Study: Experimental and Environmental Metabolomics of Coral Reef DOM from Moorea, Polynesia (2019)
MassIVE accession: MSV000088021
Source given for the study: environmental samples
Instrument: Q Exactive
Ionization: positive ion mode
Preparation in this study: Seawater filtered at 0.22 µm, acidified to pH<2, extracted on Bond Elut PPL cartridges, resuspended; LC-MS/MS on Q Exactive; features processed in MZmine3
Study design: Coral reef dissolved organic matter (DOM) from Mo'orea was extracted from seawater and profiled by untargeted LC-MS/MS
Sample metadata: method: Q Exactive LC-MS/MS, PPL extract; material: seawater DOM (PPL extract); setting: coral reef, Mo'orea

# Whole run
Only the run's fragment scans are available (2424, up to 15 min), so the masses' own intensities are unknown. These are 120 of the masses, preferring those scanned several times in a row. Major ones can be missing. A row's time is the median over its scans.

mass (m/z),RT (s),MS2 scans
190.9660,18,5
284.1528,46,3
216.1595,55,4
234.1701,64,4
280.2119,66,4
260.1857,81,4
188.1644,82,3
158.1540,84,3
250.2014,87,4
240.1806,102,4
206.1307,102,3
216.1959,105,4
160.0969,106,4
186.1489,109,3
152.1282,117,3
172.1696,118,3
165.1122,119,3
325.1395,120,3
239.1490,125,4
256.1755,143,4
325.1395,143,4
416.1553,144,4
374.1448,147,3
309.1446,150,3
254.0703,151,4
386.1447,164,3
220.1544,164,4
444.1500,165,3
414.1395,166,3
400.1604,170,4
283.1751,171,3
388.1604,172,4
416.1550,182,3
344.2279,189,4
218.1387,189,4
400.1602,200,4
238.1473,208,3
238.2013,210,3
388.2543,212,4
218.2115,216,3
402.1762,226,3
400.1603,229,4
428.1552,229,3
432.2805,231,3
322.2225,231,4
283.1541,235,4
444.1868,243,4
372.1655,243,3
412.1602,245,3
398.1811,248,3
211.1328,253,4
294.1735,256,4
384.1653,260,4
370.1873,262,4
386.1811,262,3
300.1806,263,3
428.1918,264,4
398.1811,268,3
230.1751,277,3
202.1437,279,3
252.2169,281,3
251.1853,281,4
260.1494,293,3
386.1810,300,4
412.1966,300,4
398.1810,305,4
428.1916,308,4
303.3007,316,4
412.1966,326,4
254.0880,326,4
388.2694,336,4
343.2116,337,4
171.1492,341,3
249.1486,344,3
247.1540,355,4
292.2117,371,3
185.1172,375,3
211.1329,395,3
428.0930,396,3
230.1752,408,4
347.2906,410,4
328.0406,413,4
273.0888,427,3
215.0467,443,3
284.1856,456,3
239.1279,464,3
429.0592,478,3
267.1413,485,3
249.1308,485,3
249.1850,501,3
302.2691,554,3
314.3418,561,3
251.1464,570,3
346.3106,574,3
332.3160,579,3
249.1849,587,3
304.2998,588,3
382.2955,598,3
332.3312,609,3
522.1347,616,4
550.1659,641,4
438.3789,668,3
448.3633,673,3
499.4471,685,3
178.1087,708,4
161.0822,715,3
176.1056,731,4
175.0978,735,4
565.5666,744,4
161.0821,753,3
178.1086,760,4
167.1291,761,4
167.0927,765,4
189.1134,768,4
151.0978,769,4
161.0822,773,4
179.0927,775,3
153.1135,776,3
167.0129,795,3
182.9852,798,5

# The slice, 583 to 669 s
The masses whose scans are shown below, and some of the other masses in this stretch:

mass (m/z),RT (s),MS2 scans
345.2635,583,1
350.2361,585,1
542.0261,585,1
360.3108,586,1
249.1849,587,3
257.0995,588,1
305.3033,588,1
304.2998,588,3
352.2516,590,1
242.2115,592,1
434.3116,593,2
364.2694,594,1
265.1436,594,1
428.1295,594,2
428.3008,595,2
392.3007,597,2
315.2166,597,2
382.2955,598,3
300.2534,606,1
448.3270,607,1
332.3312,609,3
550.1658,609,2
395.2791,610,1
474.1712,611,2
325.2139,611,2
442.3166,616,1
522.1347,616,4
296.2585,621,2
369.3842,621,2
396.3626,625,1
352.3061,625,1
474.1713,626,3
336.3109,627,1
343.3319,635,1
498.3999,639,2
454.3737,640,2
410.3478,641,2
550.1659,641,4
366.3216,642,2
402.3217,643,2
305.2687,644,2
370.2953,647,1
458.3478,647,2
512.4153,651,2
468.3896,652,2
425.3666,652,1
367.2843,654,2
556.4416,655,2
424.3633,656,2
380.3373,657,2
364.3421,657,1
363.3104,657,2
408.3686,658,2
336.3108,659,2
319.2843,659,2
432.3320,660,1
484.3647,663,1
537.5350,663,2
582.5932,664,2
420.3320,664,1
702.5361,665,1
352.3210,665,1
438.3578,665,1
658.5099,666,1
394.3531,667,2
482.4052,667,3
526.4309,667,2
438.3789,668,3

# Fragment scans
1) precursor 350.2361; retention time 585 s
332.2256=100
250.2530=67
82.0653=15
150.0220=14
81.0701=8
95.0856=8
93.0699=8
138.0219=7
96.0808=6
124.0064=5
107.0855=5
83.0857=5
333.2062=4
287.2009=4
C17H36NO4S+; most likely C17H35NO4S as [M+H]+. No structure assigned. Confidence 0.88.
Annotated peaks: m/z 332.2256 C17H34NO3S+ (loss of H2O); m/z 250.2530 C17H32N+; m/z 150.0220 C4H8NO3S+; m/z 138.0219 C3H8NO3S+; m/z 124.0064 C2H6NO3S+; m/z 107.0855 C8H11+; m/z 96.0808 C6H10N+; m/z 95.0856 C7H11+; m/z 93.0699 C7H9+; m/z 83.0857 C6H11+; m/z 82.0653 C5H8N+; m/z 81.0701 C6H9+

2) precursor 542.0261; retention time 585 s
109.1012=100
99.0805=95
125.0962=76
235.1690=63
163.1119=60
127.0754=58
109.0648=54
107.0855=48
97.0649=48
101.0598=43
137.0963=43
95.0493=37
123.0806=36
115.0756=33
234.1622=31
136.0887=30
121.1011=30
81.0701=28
Precursor ion composition C16H16NO20+; no structure assigned.
Annotated peaks: m/z 136.0887 C9H12O+•; m/z 127.0754 C7H11O2+; m/z 123.0806 C8H11O+; m/z 115.0756 C6H11O2+; m/z 109.0648 C7H9O+; m/z 107.0855 C8H11+; m/z 101.0598 C5H9O2+; m/z 99.0805 C6H11O+; m/z 97.0649 C6H9O+; m/z 95.0493 C6H7O+; m/z 81.0701 C6H9+

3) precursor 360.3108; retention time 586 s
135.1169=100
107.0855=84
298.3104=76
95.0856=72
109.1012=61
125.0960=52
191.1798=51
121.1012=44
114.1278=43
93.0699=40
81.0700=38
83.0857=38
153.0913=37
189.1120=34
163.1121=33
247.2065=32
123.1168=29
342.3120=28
The ion is C20H42NO4+. Confidence 0.94.
Annotated peaks: m/z 298.3104 C19H40NO+ (loss of CH2O3); m/z 247.2065 C17H27O+; m/z 191.1798 C14H23+; m/z 189.1120 C9H17O4+; m/z 163.1121 C11H15O+; m/z 153.0913 C9H13O2+; m/z 135.1169 C10H15+; m/z 125.0960 C8H13O+; m/z 123.1168 C9H15+; m/z 109.1012 C8H13+; m/z 107.0855 C8H11+; m/z 95.0856 C7H11+; m/z 93.0699 C7H9+; m/z 83.0857 C6H11+; m/z 81.0700 C6H9+

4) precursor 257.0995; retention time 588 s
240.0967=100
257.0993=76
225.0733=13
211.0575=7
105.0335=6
C16H17OS+; most likely C16H16OS as [M+H]+. No structure assigned. Confidence 0.90.
Ranked candidates for C16H16OS [M+H]+: 3-ethyl-8-methyl-6H-benzo[c]thiochromene 5-oxide, CCc1ccc2c(c1)S(=O)Cc1cc(C)ccc1-2, p=4%; 2,9,9-trimethylthioxanthene 10-oxide, Cc1ccc2c(c1)C(C)(C)c1ccccc1S2=O, p=3%; CCc1ccc2c(c1)S(=O)c1cc(CC)ccc1-2 (in silico), p=3%; something else, p=90%
Annotated peaks: m/z 257.0993 C16H17OS+ precursor; m/z 240.0967 C16H16S+•; m/z 225.0733 C15H13S+ (loss of CH4O); m/z 211.0575 C14H11S+ (loss of C2H6O); m/z 105.0335 C7H5O+

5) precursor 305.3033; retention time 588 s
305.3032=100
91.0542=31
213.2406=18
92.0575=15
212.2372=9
The ion is C21H38N+. Confidence 0.98. Likely class: Benzene and substituted derivatives. What was isolated is the M+1 isotope of that ion.

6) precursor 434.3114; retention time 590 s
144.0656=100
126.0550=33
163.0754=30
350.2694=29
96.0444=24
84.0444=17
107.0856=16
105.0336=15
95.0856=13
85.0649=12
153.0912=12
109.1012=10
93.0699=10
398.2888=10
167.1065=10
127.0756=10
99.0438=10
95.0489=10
C22H44NO7+; most likely C22H43NO7 as [M+H]+. No structure assigned. Confidence 0.98.
Annotated peaks: m/z 350.2694 C21H36NO3+; m/z 167.1065 C10H15O2+; m/z 163.0754 C10H11O2+; m/z 153.0912 C9H13O2+; m/z 144.0656 C6H10NO3+; m/z 127.0756 C7H11O2+; m/z 126.0550 C6H8NO2+; m/z 109.1012 C8H13+; m/z 107.0856 C8H11+; m/z 105.0336 C7H5O+; m/z 99.0438 C5H7O2+; m/z 96.0444 C5H6NO+; m/z 95.0856 C7H11+; m/z 95.0489 C6H7O+; m/z 93.0699 C7H9+; m/z 85.0649 C5H9O+; m/z 84.0444 C4H6NO+

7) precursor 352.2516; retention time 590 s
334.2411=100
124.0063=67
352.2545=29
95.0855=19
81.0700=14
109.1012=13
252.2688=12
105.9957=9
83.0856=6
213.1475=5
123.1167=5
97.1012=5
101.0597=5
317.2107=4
C17H38NO4S+; most likely C17H37NO4S as [M+H]+. No structure assigned. Confidence 0.97. Likely class: Organic sulfonic acids and derivatives.
Annotated peaks: m/z 352.2545 C17H38NO4S+ precursor; m/z 334.2411 C17H36NO3S+ (loss of H2O); m/z 252.2688 C17H34N+; m/z 124.0063 C2H6NO3S+; m/z 123.1167 C9H15+; m/z 109.1012 C8H13+; m/z 105.9957 C2H4NO2S+; m/z 101.0597 C5H9O2+; m/z 97.1012 C7H13+; m/z 95.0855 C7H11+; m/z 83.0856 C6H11+; m/z 81.0700 C6H9+

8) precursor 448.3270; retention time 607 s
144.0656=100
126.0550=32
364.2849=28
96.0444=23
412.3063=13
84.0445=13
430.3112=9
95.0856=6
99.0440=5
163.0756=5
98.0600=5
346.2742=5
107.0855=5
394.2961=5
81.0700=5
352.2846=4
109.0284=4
C23H46NO7+; most likely C23H45NO7 as [M+H]+. No structure assigned. Confidence 0.99.
Annotated peaks: m/z 412.3063 C23H42NO5+ (loss of 2 H2O); m/z 394.2961 C23H40NO4+ (loss of 3 H2O); m/z 364.2849 C22H38NO3+; m/z 352.2846 C21H38NO3+; m/z 346.2742 C22H36NO2+; m/z 163.0756 C10H11O2+; m/z 144.0656 C6H10NO3+; m/z 126.0550 C6H8NO2+; m/z 109.0284 C6H5O2+; m/z 107.0855 C8H11+; m/z 99.0440 C5H7O2+; m/z 98.0600 C5H8NO+; m/z 96.0444 C5H6NO+; m/z 95.0856 C7H11+; m/z 84.0445 C4H6NO+; m/z 81.0700 C6H9+

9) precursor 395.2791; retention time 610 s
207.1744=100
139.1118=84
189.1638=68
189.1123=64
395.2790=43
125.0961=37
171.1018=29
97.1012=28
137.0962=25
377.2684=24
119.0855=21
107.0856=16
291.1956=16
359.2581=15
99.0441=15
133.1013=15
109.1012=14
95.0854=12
The ion is C23H39O5+. Confidence 0.97.
Annotated peaks: m/z 395.2790 C23H39O5+ precursor; m/z 377.2684 C23H37O4+ (loss of H2O); m/z 359.2581 C23H35O3+ (loss of 2 H2O); m/z 291.1956 C18H27O3+; m/z 207.1744 C14H23O+; m/z 189.1638 C14H21+; m/z 189.1123 C9H17O4+; m/z 171.1018 C9H15O3+; m/z 139.1118 C9H15O+; m/z 137.0962 C9H13O+; m/z 133.1013 C10H13+; m/z 125.0961 C8H13O+; m/z 119.0855 C9H11+; m/z 109.1012 C8H13+; m/z 107.0856 C8H11+; m/z 99.0441 C5H7O2+; m/z 97.1012 C7H13+; m/z 95.0854 C7H11+

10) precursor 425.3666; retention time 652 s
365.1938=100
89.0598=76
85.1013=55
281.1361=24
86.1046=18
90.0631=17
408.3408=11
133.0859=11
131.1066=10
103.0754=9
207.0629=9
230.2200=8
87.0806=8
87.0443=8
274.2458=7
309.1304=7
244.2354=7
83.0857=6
The ion is C22H50NO6+. What was isolated is the M+1 isotope of that ion.

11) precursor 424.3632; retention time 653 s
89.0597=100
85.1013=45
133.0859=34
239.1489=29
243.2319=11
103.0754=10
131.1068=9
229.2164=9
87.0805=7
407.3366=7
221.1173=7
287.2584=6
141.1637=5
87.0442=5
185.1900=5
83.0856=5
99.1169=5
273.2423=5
[M+NH4]+ of C22H46O6; probably Laureth-5, CCCCCCCCCCCCOCCOCCOCCOCCOCCO or a near isomer. Confidence 0.78. Likely class: Organooxygen compounds.
Annotated peaks: m/z 407.3366 C22H47O6+ (loss of NH3); m/z 239.1489 C10H23O6+; m/z 229.2164 C14H29O2+; m/z 185.1900 C12H25O+; m/z 141.1637 C10H21+; m/z 131.1068 C7H15O2+; m/z 103.0754 C5H11O2+; m/z 99.1169 C7H15+; m/z 87.0805 C5H11O+; m/z 87.0442 C4H7O2+; m/z 85.1013 C6H13+; m/z 83.0856 C6H11+

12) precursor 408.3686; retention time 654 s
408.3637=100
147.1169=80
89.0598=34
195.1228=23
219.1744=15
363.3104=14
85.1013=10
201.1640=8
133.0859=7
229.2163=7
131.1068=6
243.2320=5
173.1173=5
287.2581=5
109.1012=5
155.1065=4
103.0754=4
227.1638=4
Neutral losses: C2H7N to 363.3104. Fragments with one fitting formula: 173.1173 C9H17O3+, 155.1065 C9H15O2+, 147.1169 C11H15+, 133.0859 C6H13O3+, 131.1068 C7H15O2+, 109.1012 C8H13+, 89.0598 C4H9O2+, 85.1013 C6H13+. Commonly read as 89.0598 (polyethylene glycol unit), though other structures fit. No confident formula. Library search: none.

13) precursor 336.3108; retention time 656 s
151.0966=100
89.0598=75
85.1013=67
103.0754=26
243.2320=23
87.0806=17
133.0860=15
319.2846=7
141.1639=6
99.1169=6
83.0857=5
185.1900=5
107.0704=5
[M+NH4]+ of C18H38O4; a weak lead is Triethylene Glycol Monododecyl Ether, CCCCCCCCCCCCOCCOCCOCCO or something close to it. Confidence 0.69. Likely class: Organooxygen compounds.
Annotated peaks: m/z 319.2846 C18H39O4+ (loss of NH3); m/z 243.2320 C15H31O2+; m/z 151.0966 C6H15O4+; m/z 141.1639 C10H21+; m/z 107.0704 C4H11O3+; m/z 103.0754 C5H11O2+; m/z 99.1169 C7H15+; m/z 87.0806 C5H11O+; m/z 85.1013 C6H13+; m/z 83.0857 C6H11+

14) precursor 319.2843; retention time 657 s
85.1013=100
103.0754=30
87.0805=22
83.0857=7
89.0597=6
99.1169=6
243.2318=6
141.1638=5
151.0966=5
Elutes with scan 13, and together they fit one molecule, C18H38O4, as [M+NH4]+ there and [M+H]+ here. [M+H]+ of C18H38O4; a weak lead is Triethylene Glycol Monododecyl Ether, CCCCCCCCCCCCOCCOCCOCCO or something close to it. Confidence 0.57. Likely class: Organooxygen compounds.
Annotated peaks: m/z 243.2318 C15H31O2+ (loss of C3H8O2); m/z 151.0966 C6H15O4+; m/z 141.1638 C10H21+; m/z 103.0754 C5H11O2+; m/z 99.1169 C7H15+; m/z 87.0805 C5H11O+; m/z 85.1013 C6H13+; m/z 83.0857 C6H11+

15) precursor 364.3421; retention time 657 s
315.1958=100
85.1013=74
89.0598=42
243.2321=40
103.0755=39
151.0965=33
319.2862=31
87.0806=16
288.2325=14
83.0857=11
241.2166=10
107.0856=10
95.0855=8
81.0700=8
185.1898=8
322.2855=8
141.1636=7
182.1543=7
C20H46NO4+; most likely C20H42O4 as [M+NH4]+. No structure assigned. This scan alone may not settle the call. Confidence 0.70.
Ranked candidates for C20H42O4 [M+NH4]+: 2-[2-(2-tetradecoxyethoxy)ethoxy]ethanol, CCCCCCCCCCCCCCOCCOCCOCCO, p=24%; something else, p=76%
Annotated peaks: m/z 185.1898 C12H25O+; m/z 182.1543 C11H20NO+; m/z 151.0965 C6H15O4+; m/z 141.1636 C10H21+; m/z 107.0856 C8H11+; m/z 103.0755 C5H11O2+; m/z 95.0855 C7H11+; m/z 87.0806 C5H11O+; m/z 85.1013 C6H13+; m/z 83.0857 C6H11+; m/z 81.0700 C6H9+

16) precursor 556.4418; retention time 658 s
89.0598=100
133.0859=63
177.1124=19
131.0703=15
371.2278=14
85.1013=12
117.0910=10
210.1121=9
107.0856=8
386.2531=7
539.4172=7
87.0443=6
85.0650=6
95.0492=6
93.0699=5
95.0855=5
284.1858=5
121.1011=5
[M+NH4]+ of C28H58O9; a weak lead is Octaethylene glycol monododecyl ether, CCCCCCCCCCCCOCCOCCOCCOCCOCCOCCOCCOCCO or something close to it. Confidence 0.54. Likely class: Organooxygen compounds.
Annotated peaks: m/z 539.4172 C28H59O9+ (loss of NH3); m/z 371.2278 C16H35O9+; m/z 284.1858 C15H26NO4+; m/z 210.1121 C11H16NO3+; m/z 177.1124 C8H17O4+; m/z 133.0859 C6H13O3+; m/z 131.0703 C6H11O3+; m/z 117.0910 C6H13O2+; m/z 107.0856 C8H11+; m/z 95.0855 C7H11+; m/z 95.0492 C6H7O+; m/z 93.0699 C7H9+; m/z 89.0598 C4H9O2+; m/z 87.0443 C4H7O2+; m/z 85.1013 C6H13+; m/z 85.0650 C5H9O+

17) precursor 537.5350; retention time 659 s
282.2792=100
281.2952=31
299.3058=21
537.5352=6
[M+H]+ of C34H68N2O2; probably N-[2-(hexadecanoylamino)ethyl]hexadecanamide, CCCCCCCCCCCCCCCC(=O)NCCNC(=O)CCCCCCCCCCCCCCC or a near isomer. Confidence 0.73. Likely class: Fatty Acyls.
Annotated peaks: m/z 537.5352 C34H69N2O2+ precursor; m/z 299.3058 C18H39N2O+; m/z 282.2792 C18H36NO+; m/z 281.2952 C18H37N2+

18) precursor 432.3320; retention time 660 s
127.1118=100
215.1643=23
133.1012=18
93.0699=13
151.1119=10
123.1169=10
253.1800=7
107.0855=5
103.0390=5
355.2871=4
Best ion formula, uncertain: C23H46NO6+.
Annotated peaks: m/z 215.1643 C12H23O3+; m/z 151.1119 C10H15O+; m/z 133.1012 C10H13+; m/z 127.1118 C8H15O+; m/z 123.1169 C9H15+; m/z 107.0855 C8H11+; m/z 103.0390 C4H7O3+; m/z 93.0699 C7H9+

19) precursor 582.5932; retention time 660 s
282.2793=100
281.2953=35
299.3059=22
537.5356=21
C36H76N3O2+; most likely C36H72N2O2 as [M+NH4]+. No structure assigned. Confidence 0.76.
Ranked candidates for C36H72N2O2 [M+NH4]+: N-[2-(hexadecanoylamino)ethyl]octadecanamide, CCCCCCCCCCCCCCCCCC(=O)NCCNC(=O)CCCCCCCCCCCCCCC, p=62%; something else, p=38%
Annotated peaks: m/z 537.5356 C34H69N2O2+ (loss of C2H7N); m/z 299.3059 C18H39N2O+; m/z 282.2793 C18H36NO+; m/z 281.2953 C18H37N2+

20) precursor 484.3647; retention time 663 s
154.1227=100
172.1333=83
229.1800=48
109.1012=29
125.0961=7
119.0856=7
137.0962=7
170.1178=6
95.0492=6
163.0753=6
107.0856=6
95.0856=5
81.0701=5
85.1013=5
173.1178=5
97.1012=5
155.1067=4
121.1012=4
The ion is C27H50NO6+. This scan alone may not settle the call. Confidence 0.92.
Annotated peaks: m/z 229.1800 C13H25O3+; m/z 173.1178 C9H17O3+; m/z 172.1333 C9H18NO2+; m/z 170.1178 C9H16NO2+; m/z 163.0753 C10H11O2+; m/z 155.1067 C9H15O2+; m/z 154.1227 C9H16NO+; m/z 137.0962 C9H13O+; m/z 125.0961 C8H13O+; m/z 119.0856 C9H11+; m/z 109.1012 C8H13+; m/z 107.0856 C8H11+; m/z 97.1012 C7H13+; m/z 95.0856 C7H11+; m/z 95.0492 C6H7O+; m/z 85.1013 C6H13+; m/z 81.0701 C6H9+

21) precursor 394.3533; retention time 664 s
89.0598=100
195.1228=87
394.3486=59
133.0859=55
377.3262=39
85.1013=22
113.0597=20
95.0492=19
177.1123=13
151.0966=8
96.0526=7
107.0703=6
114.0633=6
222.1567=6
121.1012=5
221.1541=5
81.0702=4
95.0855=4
Neutral losses: NH3 to 377.3262. Fragments with one fitting formula: 151.0966 C6H15O4+, 133.0859 C6H13O3+, 113.0597 C6H9O2+, 107.0703 C4H11O3+, 95.0492 C6H7O+, 89.0598 C4H9O2+, 85.1013 C6H13+. Commonly read as 133.0859 (polyethylene glycol unit), 89.0598 (polyethylene glycol unit), though other structures fit. No confident formula. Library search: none.

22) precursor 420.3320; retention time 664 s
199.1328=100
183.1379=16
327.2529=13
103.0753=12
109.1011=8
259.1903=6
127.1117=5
[M+NH4]+ of C22H42O6; a weak lead is Bis(2-butoxyethyl) decanedioate, CCCCOCCOC(=O)CCCCCCCCC(=O)OCCOCCCC or something close to it. Confidence 0.56.
Annotated peaks: m/z 327.2529 C19H35O4+; m/z 259.1903 C14H27O4+; m/z 199.1328 C11H19O3+; m/z 183.1379 C11H19O2+; m/z 127.1117 C8H15O+; m/z 109.1011 C8H13+; m/z 103.0753 C5H11O2+

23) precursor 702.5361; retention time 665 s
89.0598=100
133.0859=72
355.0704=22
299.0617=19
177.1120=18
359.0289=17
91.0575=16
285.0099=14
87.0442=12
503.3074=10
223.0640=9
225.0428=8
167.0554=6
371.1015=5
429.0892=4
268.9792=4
Best ion formula, uncertain: C35H76NO12+. Confidence 0.67.
Ranked candidates for C35H72O12 [M+NH4]+: CCCCCCCCCCCCCOCCOCCOCCOCCOCCOCCOCCOCCOCCOCCOCCO, p=30%; something else, p=70%
Annotated peaks: m/z 503.3074 C22H47O12+; m/z 177.1120 C8H17O4+; m/z 167.0554 C5H11O6+; m/z 133.0859 C6H13O3+; m/z 89.0598 C4H9O2+; m/z 87.0442 C4H7O2+

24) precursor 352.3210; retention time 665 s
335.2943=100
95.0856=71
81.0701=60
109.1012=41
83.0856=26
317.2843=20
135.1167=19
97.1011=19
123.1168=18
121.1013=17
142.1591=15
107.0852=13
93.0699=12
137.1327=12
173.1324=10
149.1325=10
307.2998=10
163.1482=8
Tentatively the lipid FA 22:3 (C22H38O2, [M+NH4]+). Confidence 0.54.
Annotated peaks: m/z 335.2943 C22H39O2+ (loss of NH3); m/z 317.2843 C22H37O+ (loss of H2O + NH3); m/z 307.2998 C21H39O+ (loss of CH3NO); m/z 173.1324 C13H17+; m/z 163.1482 C12H19+; m/z 149.1325 C11H17+; m/z 137.1327 C10H17+; m/z 135.1167 C10H15+; m/z 123.1168 C9H15+; m/z 109.1012 C8H13+; m/z 107.0852 C8H11+; m/z 97.1011 C7H13+; m/z 95.0856 C7H11+; m/z 93.0699 C7H9+; m/z 83.0856 C6H11+; m/z 81.0701 C6H9+

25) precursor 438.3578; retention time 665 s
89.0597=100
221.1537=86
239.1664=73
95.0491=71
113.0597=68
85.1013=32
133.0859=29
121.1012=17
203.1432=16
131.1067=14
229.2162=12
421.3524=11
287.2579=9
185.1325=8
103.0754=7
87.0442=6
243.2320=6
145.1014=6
Best ion formula, uncertain: C26H48NO4+. Confidence 0.66.
Annotated peaks: m/z 287.2579 C17H35O3+; m/z 243.2320 C15H31O2+; m/z 239.1664 C17H21N+•; m/z 229.2162 C14H29O2+; m/z 221.1537 C14H21O2+; m/z 203.1432 C14H19O+; m/z 185.1325 C14H17+; m/z 145.1014 C11H13+; m/z 131.1067 C7H15O2+; m/z 113.0597 C6H9O2+; m/z 103.0754 C5H11O2+; m/z 95.0491 C6H7O+; m/z 87.0442 C4H7O2+; m/z 85.1013 C6H13+

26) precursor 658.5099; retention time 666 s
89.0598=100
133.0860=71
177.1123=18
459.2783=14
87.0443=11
C33H72NO11+; most likely C33H68O11 as [M+NH4]+. No structure assigned. Confidence 0.76. Likely class: Organooxygen compounds.
Ranked candidates for C33H68O11 [M+NH4]+: C13-Alcohol-10-ethoxylate, CCCCCCCCCCCCCOCCOCCOCCOCCOCCOCCOCCOCCOCCOCCO, p=23%; CCCCCCCCCCCC(C)OCCOCCOCCOCCOCCOCCOCCOCCOCCOCCO, p=20%; CC(C)CCCCCCCCCCOCCOCCOCCOCCOCCOCCOCCOCCOCCOCCO, p=5%; something else, p=52%
Annotated peaks: m/z 177.1123 C8H17O4+; m/z 133.0860 C6H13O3+; m/z 89.0598 C4H9O2+; m/z 87.0443 C4H7O2+

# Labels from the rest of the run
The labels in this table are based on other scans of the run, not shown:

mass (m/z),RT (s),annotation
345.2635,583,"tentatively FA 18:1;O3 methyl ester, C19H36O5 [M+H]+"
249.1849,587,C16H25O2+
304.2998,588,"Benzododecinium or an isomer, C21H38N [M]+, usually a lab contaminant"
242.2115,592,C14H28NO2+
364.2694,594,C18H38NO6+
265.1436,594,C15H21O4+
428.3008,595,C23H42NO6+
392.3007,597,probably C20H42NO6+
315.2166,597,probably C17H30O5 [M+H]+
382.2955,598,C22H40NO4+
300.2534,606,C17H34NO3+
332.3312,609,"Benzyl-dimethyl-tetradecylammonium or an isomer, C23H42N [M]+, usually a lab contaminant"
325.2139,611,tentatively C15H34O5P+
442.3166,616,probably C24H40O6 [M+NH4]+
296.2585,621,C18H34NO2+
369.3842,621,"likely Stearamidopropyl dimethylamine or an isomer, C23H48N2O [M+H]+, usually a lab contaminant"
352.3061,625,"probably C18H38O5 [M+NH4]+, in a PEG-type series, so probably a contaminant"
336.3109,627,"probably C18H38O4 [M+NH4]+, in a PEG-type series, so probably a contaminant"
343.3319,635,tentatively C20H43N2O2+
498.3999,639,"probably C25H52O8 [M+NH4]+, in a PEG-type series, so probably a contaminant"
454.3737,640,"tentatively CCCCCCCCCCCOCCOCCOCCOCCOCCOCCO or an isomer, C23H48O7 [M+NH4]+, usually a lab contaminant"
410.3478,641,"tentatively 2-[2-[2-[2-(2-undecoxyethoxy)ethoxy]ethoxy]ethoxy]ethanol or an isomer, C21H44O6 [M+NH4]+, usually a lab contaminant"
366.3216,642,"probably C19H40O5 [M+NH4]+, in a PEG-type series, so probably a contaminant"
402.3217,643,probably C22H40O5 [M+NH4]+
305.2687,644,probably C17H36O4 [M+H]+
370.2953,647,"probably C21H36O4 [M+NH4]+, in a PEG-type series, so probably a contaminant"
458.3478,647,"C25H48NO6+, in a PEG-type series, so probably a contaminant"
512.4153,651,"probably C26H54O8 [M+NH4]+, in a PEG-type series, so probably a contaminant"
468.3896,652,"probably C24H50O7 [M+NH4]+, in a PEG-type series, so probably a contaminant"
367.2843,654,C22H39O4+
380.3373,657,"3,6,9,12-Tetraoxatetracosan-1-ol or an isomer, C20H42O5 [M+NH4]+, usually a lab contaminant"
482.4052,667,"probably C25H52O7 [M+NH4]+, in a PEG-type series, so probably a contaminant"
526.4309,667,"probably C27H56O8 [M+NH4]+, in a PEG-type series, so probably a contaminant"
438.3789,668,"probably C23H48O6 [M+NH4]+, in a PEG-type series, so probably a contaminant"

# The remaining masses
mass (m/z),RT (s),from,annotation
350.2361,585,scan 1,probably C17H35NO4S [M+H]+
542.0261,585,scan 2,C16H16NO20+
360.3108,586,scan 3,C20H42NO4+
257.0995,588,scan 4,probably C16H16OS [M+H]+
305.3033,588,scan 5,perhaps an isotope peak of C21H38N+
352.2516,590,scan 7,probably C17H37NO4S [M+H]+
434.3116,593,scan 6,probably C22H43NO7 [M+H]+
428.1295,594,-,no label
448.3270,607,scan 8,probably C23H45NO7 [M+H]+
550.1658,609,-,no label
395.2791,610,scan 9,C23H39O5+
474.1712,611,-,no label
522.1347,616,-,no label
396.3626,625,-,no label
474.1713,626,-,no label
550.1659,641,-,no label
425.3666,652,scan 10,perhaps an isotope peak of C22H50NO6+
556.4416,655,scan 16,"tentatively Octaethylene glycol monododecyl ether or an isomer, C28H58O9 [M+NH4]+, usually a lab contaminant"
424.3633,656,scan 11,"likely Laureth-5 or an isomer, C22H46O6 [M+NH4]+, usually a lab contaminant"
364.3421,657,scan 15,"probably C20H42O4 [M+NH4]+, in a PEG-type series, so probably a contaminant"
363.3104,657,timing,"probably [M+H]+ of the molecule that gives 380.3373 (3,6,9,12-Tetraoxatetracosan-1-ol or an isomer), usually a lab contaminant"
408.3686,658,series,"probably a PEG-type polymer or detergent, in a series with steps of C2H4O"
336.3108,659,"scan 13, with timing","probably [M+NH4]+ of the molecule that gives 319.2843 (tentatively Triethylene Glycol Monododecyl Ether or an isomer), usually a lab contaminant"
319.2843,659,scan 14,"tentatively Triethylene Glycol Monododecyl Ether or an isomer, C18H38O4 [M+H]+, usually a lab contaminant"
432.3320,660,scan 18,tentatively C23H46NO6+
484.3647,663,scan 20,probably C27H50NO6+
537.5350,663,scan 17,"likely N-[2-(hexadecanoylamino)ethyl]hexadecanamide or an isomer, C34H68N2O2 [M+H]+, usually a lab contaminant"
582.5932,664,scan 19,probably C36H72N2O2 [M+NH4]+
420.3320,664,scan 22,"tentatively Bis(2-butoxyethyl) decanedioate or an isomer, C22H42O6 [M+NH4]+, usually a lab contaminant"
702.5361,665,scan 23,tentatively C35H76NO12+
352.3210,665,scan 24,"tentatively FA 22:3, C22H38O2 [M+NH4]+"
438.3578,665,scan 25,tentatively C26H48NO4+
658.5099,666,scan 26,probably C33H68O11 [M+NH4]+
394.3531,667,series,"probably a PEG-type polymer or detergent, in a series with steps of C2H4O"

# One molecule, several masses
- At 657 s, 2 masses probably come from one molecule, 3,6,9,12-Tetraoxatetracosan-1-ol or an isomer (C20H42O5), usually a lab contaminant: 380.3373 [M+NH4]+ and 363.3104 [M+H]+.
- At 659 s, 2 masses probably come from one molecule, tentatively Triethylene Glycol Monododecyl Ether or an isomer (C18H38O4), usually a lab contaminant: 319.2843 [M+H]+ and 336.3108 [M+NH4]+.